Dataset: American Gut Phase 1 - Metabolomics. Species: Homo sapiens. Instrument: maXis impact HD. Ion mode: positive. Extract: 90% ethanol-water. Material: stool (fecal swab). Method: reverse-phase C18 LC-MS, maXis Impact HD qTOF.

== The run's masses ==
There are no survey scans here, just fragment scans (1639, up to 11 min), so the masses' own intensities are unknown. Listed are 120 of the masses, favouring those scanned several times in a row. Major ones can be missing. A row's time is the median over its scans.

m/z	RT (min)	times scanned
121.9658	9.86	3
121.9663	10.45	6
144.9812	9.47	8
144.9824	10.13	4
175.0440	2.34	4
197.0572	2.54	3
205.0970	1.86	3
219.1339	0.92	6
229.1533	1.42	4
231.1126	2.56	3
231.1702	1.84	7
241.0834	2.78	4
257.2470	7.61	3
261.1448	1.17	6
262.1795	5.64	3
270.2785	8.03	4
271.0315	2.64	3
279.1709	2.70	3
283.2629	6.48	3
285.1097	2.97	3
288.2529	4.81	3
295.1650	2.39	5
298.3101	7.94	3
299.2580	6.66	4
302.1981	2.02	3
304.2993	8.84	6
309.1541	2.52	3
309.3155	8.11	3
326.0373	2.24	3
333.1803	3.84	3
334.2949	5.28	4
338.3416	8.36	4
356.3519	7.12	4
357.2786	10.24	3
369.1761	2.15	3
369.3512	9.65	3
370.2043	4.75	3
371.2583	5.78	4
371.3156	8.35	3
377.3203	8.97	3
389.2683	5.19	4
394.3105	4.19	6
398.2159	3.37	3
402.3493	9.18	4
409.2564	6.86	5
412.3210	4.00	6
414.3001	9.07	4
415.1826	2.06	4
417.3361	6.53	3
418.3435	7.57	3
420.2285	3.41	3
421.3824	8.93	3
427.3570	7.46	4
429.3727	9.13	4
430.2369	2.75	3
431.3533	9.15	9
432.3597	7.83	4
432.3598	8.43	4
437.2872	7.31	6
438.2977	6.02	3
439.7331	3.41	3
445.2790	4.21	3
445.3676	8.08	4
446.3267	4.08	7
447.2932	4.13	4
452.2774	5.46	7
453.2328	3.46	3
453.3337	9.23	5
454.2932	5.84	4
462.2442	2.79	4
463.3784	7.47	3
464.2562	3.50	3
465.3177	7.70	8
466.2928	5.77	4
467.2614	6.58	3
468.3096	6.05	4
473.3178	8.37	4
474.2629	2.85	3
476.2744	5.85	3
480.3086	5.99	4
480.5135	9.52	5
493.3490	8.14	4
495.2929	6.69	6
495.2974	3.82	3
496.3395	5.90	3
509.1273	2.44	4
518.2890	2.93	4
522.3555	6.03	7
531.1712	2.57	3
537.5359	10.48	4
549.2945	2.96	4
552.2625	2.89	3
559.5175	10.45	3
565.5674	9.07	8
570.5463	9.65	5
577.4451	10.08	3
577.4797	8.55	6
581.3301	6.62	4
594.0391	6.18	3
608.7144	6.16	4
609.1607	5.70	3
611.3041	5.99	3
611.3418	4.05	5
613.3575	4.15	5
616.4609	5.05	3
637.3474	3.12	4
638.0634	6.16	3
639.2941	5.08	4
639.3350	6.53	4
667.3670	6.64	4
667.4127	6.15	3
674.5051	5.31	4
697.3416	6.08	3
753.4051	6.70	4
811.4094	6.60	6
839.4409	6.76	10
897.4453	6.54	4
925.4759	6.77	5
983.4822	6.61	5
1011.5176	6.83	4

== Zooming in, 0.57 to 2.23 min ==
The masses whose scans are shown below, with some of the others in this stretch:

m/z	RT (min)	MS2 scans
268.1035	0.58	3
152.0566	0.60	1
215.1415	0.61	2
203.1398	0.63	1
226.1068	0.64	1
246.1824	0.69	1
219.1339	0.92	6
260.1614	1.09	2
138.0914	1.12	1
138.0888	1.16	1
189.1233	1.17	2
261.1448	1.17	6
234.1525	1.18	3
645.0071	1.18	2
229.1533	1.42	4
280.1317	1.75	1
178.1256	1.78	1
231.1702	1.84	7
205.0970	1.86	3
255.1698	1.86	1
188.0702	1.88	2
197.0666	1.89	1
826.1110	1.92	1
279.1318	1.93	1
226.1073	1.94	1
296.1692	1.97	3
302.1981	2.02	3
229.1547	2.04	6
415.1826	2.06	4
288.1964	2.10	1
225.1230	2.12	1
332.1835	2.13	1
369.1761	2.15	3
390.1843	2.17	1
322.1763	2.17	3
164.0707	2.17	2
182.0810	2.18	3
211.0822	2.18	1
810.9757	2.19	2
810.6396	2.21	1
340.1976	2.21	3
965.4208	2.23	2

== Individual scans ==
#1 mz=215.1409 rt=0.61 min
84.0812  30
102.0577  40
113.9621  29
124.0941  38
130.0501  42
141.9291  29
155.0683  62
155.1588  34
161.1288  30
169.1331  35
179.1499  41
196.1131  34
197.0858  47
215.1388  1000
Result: No annotation.

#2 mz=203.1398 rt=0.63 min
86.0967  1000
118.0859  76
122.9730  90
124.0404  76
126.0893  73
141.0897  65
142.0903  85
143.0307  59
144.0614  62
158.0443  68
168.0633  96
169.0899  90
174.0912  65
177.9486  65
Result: Ion C9H19N2O3+, likely [M+H]+ of C9H18N2O3; structure open. A better scan would help confirm this. Estimated probability 0.78.
Annotated peaks:
86.0967 = C5H12N+
118.0859 = C5H12NO2+
141.0897 = C8H13O2+

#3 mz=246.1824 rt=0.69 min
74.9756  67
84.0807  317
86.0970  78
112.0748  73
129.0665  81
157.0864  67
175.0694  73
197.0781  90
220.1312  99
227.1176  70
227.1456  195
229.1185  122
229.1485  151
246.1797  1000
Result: Small ions: 84.0807 C5H10N+. Often a marker: 84.0807 (lysine or pipecolate immonium); isomers are possible.

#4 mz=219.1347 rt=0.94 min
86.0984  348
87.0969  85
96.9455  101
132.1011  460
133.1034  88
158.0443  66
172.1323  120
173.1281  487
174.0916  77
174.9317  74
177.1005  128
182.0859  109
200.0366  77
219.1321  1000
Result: Ion formula probably C9H19N2O4+.

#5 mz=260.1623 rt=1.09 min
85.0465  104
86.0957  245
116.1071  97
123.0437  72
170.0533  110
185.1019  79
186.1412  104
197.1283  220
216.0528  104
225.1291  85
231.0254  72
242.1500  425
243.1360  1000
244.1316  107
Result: Precursor loses NH3 to 243.1360, H2O to 242.1500. Small ions: 123.0437 C7H7O2+, 116.1071 C6H14NO+, 86.0957 C5H12N+. Often a marker: 86.0957 (leucine or isoleucine immonium); isomers are possible.

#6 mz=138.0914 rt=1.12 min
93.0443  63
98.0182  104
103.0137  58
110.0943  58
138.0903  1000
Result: Ion formula probably C8H12NO+.

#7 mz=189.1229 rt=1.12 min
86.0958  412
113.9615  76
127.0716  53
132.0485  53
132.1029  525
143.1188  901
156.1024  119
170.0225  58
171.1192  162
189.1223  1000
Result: Composition C8H17N2O3+; not identified further. A better scan would help confirm this.

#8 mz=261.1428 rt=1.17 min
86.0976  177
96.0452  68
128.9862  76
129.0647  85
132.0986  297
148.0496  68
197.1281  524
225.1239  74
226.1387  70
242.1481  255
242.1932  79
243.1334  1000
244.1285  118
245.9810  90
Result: Small ions: 129.0647 C5H9N2O2+.

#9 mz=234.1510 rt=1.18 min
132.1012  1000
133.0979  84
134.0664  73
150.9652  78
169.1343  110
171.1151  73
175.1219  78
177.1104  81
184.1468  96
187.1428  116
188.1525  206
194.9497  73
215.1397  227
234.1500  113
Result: Small ions: 132.1012 C6H14NO2+.

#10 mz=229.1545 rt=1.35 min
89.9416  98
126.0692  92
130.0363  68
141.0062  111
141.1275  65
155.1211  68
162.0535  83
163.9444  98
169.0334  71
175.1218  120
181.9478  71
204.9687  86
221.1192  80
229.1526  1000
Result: Composition C11H21N2O3+; not identified further. A better scan would help confirm this.

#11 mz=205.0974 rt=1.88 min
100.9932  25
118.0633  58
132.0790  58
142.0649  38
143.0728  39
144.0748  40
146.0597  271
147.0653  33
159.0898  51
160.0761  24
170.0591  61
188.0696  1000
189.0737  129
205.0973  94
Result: [M+H]+ of C11H12N2O2, probably Tryptophan, NC(Cc1c[nH]c2ccccc12)C(=O)O. Estimated probability 0.87. Class: Indoles and derivatives. A better scan would help confirm this.
Ranked candidates for C11H12N2O2 [M+H]+:
Tryptophan, NC(Cc1c[nH]c2ccccc12)C(=O)O 87%
something else 13%
Annotated peaks:
146.0597 = C9H8NO+
170.0591 = C11H8NO+
188.0696 = C11H10NO2+
205.0973 = C11H13N2O2+ (precursor)

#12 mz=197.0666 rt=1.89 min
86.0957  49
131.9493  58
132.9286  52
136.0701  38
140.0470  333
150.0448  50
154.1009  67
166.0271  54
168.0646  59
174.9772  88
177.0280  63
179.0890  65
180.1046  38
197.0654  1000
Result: Ion formula probably C7H9N4O3+.

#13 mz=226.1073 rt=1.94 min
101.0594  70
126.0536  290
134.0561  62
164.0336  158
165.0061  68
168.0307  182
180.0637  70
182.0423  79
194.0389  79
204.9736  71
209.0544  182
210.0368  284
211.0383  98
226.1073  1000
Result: Ion formula probably C11H16NO4+.

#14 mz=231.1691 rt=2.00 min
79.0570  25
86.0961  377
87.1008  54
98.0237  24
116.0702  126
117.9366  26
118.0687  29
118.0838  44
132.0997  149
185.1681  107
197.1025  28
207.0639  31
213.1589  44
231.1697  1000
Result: Ion C11H23N2O3+, likely [M+H]+ of C11H22N2O3; structure open. A better scan would help confirm this. Estimated probability 0.88.
Ranked candidates for C11H22N2O3 [M+H]+:
Valylleucine, CC(C)CC(NC(=O)C(N)C(C)C)C(=O)O 20%
ValylIsoleucine, CCC(C)C(NC(=O)C(N)C(C)C)C(=O)O 9%
Leucylvaline, CC(C)CC(N)C(=O)NC(C(=O)O)C(C)C 4%
something else 67%
Annotated peaks:
86.0961 = C5H12N+
98.0237 = C4H4NO2+
116.0702 = C5H10NO2+
213.1589 = C11H21N2O2+
231.1697 = C11H23N2O3+ (precursor)

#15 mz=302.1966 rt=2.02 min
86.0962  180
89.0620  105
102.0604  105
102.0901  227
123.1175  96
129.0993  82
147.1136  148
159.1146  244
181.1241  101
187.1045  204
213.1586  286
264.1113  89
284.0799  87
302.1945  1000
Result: Ion formula probably C15H28NO5+. A better scan would help confirm this.

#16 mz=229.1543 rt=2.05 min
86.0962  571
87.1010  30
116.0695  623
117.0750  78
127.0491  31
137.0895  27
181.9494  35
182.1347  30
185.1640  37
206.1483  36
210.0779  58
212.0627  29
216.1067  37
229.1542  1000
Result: Ion C11H21N2O3+, likely [M+H]+ of C11H20N2O3; structure open. A better scan would help confirm this. Estimated probability 0.93.
Ranked candidates for C11H20N2O3 [M+H]+:
H-Ile-Pro-OH, CCC(C)C(N)C(=O)N1CCCC1C(=O)O 9%
Leucylproline, CC(C)CC(N)C(=O)N1CCCC1C(=O)O 7%
something else 84%
Annotated peaks:
86.0962 = C5H12N+
116.0695 = C5H10NO2+
127.0491 = C5H7N2O2+
185.1640 = C10H21N2O+
229.1542 = C11H21N2O3+ (precursor)

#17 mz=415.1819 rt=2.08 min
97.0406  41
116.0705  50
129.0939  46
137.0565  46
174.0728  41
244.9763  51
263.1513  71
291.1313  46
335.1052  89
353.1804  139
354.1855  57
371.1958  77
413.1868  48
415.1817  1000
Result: Ion formula probably C17H27N4O8+. Another ion of the same compound would help confirm this.

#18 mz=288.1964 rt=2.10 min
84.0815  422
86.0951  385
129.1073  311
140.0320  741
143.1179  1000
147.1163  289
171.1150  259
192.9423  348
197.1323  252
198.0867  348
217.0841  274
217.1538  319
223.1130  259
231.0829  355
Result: Precursor loses C3H9NO2 to 197.1323. Small ions: 147.1163 C11H15+.

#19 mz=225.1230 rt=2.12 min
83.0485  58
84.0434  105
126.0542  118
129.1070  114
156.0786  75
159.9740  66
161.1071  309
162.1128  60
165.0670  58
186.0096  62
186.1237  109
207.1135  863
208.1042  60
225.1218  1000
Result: Ion formula probably C11H17N2O3+.

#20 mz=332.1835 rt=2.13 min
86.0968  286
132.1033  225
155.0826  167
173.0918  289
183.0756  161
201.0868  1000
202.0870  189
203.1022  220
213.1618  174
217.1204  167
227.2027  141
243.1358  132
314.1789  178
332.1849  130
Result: Ion formula probably C17H27NNaO4+.

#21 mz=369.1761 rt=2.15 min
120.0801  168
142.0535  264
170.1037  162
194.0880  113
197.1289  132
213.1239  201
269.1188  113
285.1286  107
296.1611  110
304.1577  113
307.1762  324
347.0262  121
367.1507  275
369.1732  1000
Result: Small ions: 120.0801 C8H10N+. Often a marker: 120.0801 (phenylalanine immonium); isomers are possible.

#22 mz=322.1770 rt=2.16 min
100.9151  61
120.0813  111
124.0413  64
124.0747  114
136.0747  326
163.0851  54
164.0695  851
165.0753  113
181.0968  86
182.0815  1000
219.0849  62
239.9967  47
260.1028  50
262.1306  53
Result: Ion C16H24N3O4+, likely [M+H]+ of C16H23N3O4; structure open. A better scan would help confirm this. Estimated probability 0.71.
Annotated peaks:
124.0747 = C7H10NO+
136.0747 = C8H10NO+
163.0851 = C9H11N2O+
164.0695 = C9H10NO2+
181.0968 = C9H13N2O2+
260.1028 = C13H14N3O3+

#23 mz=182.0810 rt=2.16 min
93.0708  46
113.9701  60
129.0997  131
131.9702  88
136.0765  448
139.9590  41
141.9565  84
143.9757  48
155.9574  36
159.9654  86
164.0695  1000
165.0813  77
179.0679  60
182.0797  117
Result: Ion C9H12NO3+, likely [M+H]+ of C9H11NO3; structure open. A better scan would help confirm this. Estimated probability 0.84.
Annotated peaks:
164.0695 = C9H10NO2+
182.0797 = C9H12NO3+ (precursor)

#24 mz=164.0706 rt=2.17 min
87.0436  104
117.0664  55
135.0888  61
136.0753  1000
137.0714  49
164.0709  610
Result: Appears at about the same time as scan 23, and the two masses fit one molecule, C9H11NO3, as [M+H]+ there and [M+H-H2O]+ here. The ion is then C9H10NO2+.
Ranked candidates for C9H9NO2 [M+H]+:
5-hydroxy-2,3-dihydroindole-1-carbaldehyde, O=CN1CCc2cc(O)ccc21 14%
3,4-dihydro-2H-pyrano[3,2-c]pyridine-8-carbaldehyde, O=Cc1cncc2c1OCCC2 4%
something else 82%
Annotated peaks:
87.0436 = C4H7O2+
136.0753 = C8H10NO+
164.0709 = C9H10NO2+ (precursor)

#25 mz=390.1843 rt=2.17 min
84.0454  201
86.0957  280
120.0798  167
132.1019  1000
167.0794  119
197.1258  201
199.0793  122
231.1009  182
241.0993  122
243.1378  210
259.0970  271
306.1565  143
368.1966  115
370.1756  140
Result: Precursor loses HF to 370.1756. Small ions: 132.1019 C6H14NO2+, 120.0798 C8H10N+, 86.0957 C5H12N+. Often a marker: 120.0798 (phenylalanine immonium), 86.0957 (leucine or isoleucine immonium); isomers are possible. Formula candidates: C20H28N3O3S+ 0.21.

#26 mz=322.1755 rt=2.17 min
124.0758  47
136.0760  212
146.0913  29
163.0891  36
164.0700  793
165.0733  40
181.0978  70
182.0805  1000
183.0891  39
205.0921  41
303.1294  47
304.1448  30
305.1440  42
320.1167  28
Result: Ion formula probably C16H24N3O4+. Estimated probability 0.79.
Annotated peaks:
124.0758 = C7H10NO+
136.0760 = C8H10NO+
164.0700 = C9H10NO2+
182.0805 = C9H12NO3+

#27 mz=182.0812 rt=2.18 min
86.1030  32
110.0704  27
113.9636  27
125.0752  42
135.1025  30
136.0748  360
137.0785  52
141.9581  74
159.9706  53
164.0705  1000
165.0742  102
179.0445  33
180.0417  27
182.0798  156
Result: Ion C9H12NO3+, likely [M+H]+ of C9H11NO3; structure open. A better scan would help confirm this. Estimated probability 0.84.
Annotated peaks:
136.0748 = C8H10NO+
164.0705 = C9H10NO2+
182.0798 = C9H12NO3+ (precursor)

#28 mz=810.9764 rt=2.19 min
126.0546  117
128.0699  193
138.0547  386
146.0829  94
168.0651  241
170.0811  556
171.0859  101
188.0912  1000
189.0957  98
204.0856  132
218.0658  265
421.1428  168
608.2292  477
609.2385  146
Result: Small ions: 170.0811 C8H12NO3+, 168.0651 C8H10NO3+, 138.0547 C7H8NO2+, 128.0699 C6H10NO2+, 126.0546 C6H8NO2+.

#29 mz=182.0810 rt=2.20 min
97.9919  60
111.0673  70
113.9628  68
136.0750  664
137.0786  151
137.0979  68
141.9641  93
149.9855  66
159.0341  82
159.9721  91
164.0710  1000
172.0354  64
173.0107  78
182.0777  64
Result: Composition C9H12NO3+; not identified further. A better scan would help confirm this.

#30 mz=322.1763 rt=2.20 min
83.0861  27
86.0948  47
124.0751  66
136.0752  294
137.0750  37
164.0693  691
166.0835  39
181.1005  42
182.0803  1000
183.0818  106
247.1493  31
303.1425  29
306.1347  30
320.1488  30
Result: Ion formula probably C16H24N3O4+. Estimated probability 0.79.
Annotated peaks:
124.0751 = C7H10NO+
136.0752 = C8H10NO+
164.0693 = C9H10NO2+
181.1005 = C14H13+
182.0803 = C9H12NO3+

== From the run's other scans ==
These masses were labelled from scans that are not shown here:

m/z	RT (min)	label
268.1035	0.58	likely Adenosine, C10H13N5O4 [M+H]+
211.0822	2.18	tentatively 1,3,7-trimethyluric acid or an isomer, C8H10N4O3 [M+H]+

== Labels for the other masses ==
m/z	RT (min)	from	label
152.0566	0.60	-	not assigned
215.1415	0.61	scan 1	not assigned
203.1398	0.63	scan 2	probably C9H18N2O3 [M+H]+
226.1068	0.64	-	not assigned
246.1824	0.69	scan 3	not assigned
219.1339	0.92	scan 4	tentatively C9H19N2O4+
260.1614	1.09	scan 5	not assigned
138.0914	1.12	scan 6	tentatively C8H12NO+
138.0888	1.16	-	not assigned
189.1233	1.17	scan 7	probably C8H17N2O3+
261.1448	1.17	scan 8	not assigned
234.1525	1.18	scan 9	not assigned
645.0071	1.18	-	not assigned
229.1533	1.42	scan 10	probably C11H21N2O3+
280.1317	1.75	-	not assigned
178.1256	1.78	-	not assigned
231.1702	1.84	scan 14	probably C11H22N2O3 [M+H]+
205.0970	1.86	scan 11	likely Tryptophan, C11H12N2O2 [M+H]+
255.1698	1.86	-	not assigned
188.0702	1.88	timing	probably [M+H-NH3]+ of the molecule that gives 205.0970 (likely Tryptophan)
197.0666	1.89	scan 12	tentatively C7H9N4O3+
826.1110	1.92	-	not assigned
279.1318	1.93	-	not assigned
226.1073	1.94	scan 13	tentatively C11H16NO4+
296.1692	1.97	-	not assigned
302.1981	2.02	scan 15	tentatively C15H28NO5+
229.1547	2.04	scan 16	probably C11H20N2O3 [M+H]+
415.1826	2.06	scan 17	tentatively C17H27N4O8+
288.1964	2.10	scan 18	not assigned
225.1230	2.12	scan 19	tentatively C11H17N2O3+
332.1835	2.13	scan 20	tentatively C17H27NNaO4+
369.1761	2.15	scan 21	not assigned
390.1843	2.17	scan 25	not assigned
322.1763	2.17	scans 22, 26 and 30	probably C16H23N3O4 [M+H]+
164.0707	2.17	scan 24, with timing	probably [M+H-H2O]+ of the molecule that gives 182.0810 (C9H11NO3)
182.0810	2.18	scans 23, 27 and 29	probably C9H11NO3 [M+H]+
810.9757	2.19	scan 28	not assigned
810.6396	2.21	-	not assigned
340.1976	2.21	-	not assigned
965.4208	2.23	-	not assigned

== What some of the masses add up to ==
- At 1.86 min, 2 masses probably come from one molecule, likely Tryptophan (C11H12N2O2): 205.0970 [M+H]+ and 188.0702 [M+H-NH3]+.
- At 2.18 min, 2 masses probably come from one molecule, C9H11NO3: 182.0810 [M+H]+ and 164.0707 [M+H-H2O]+.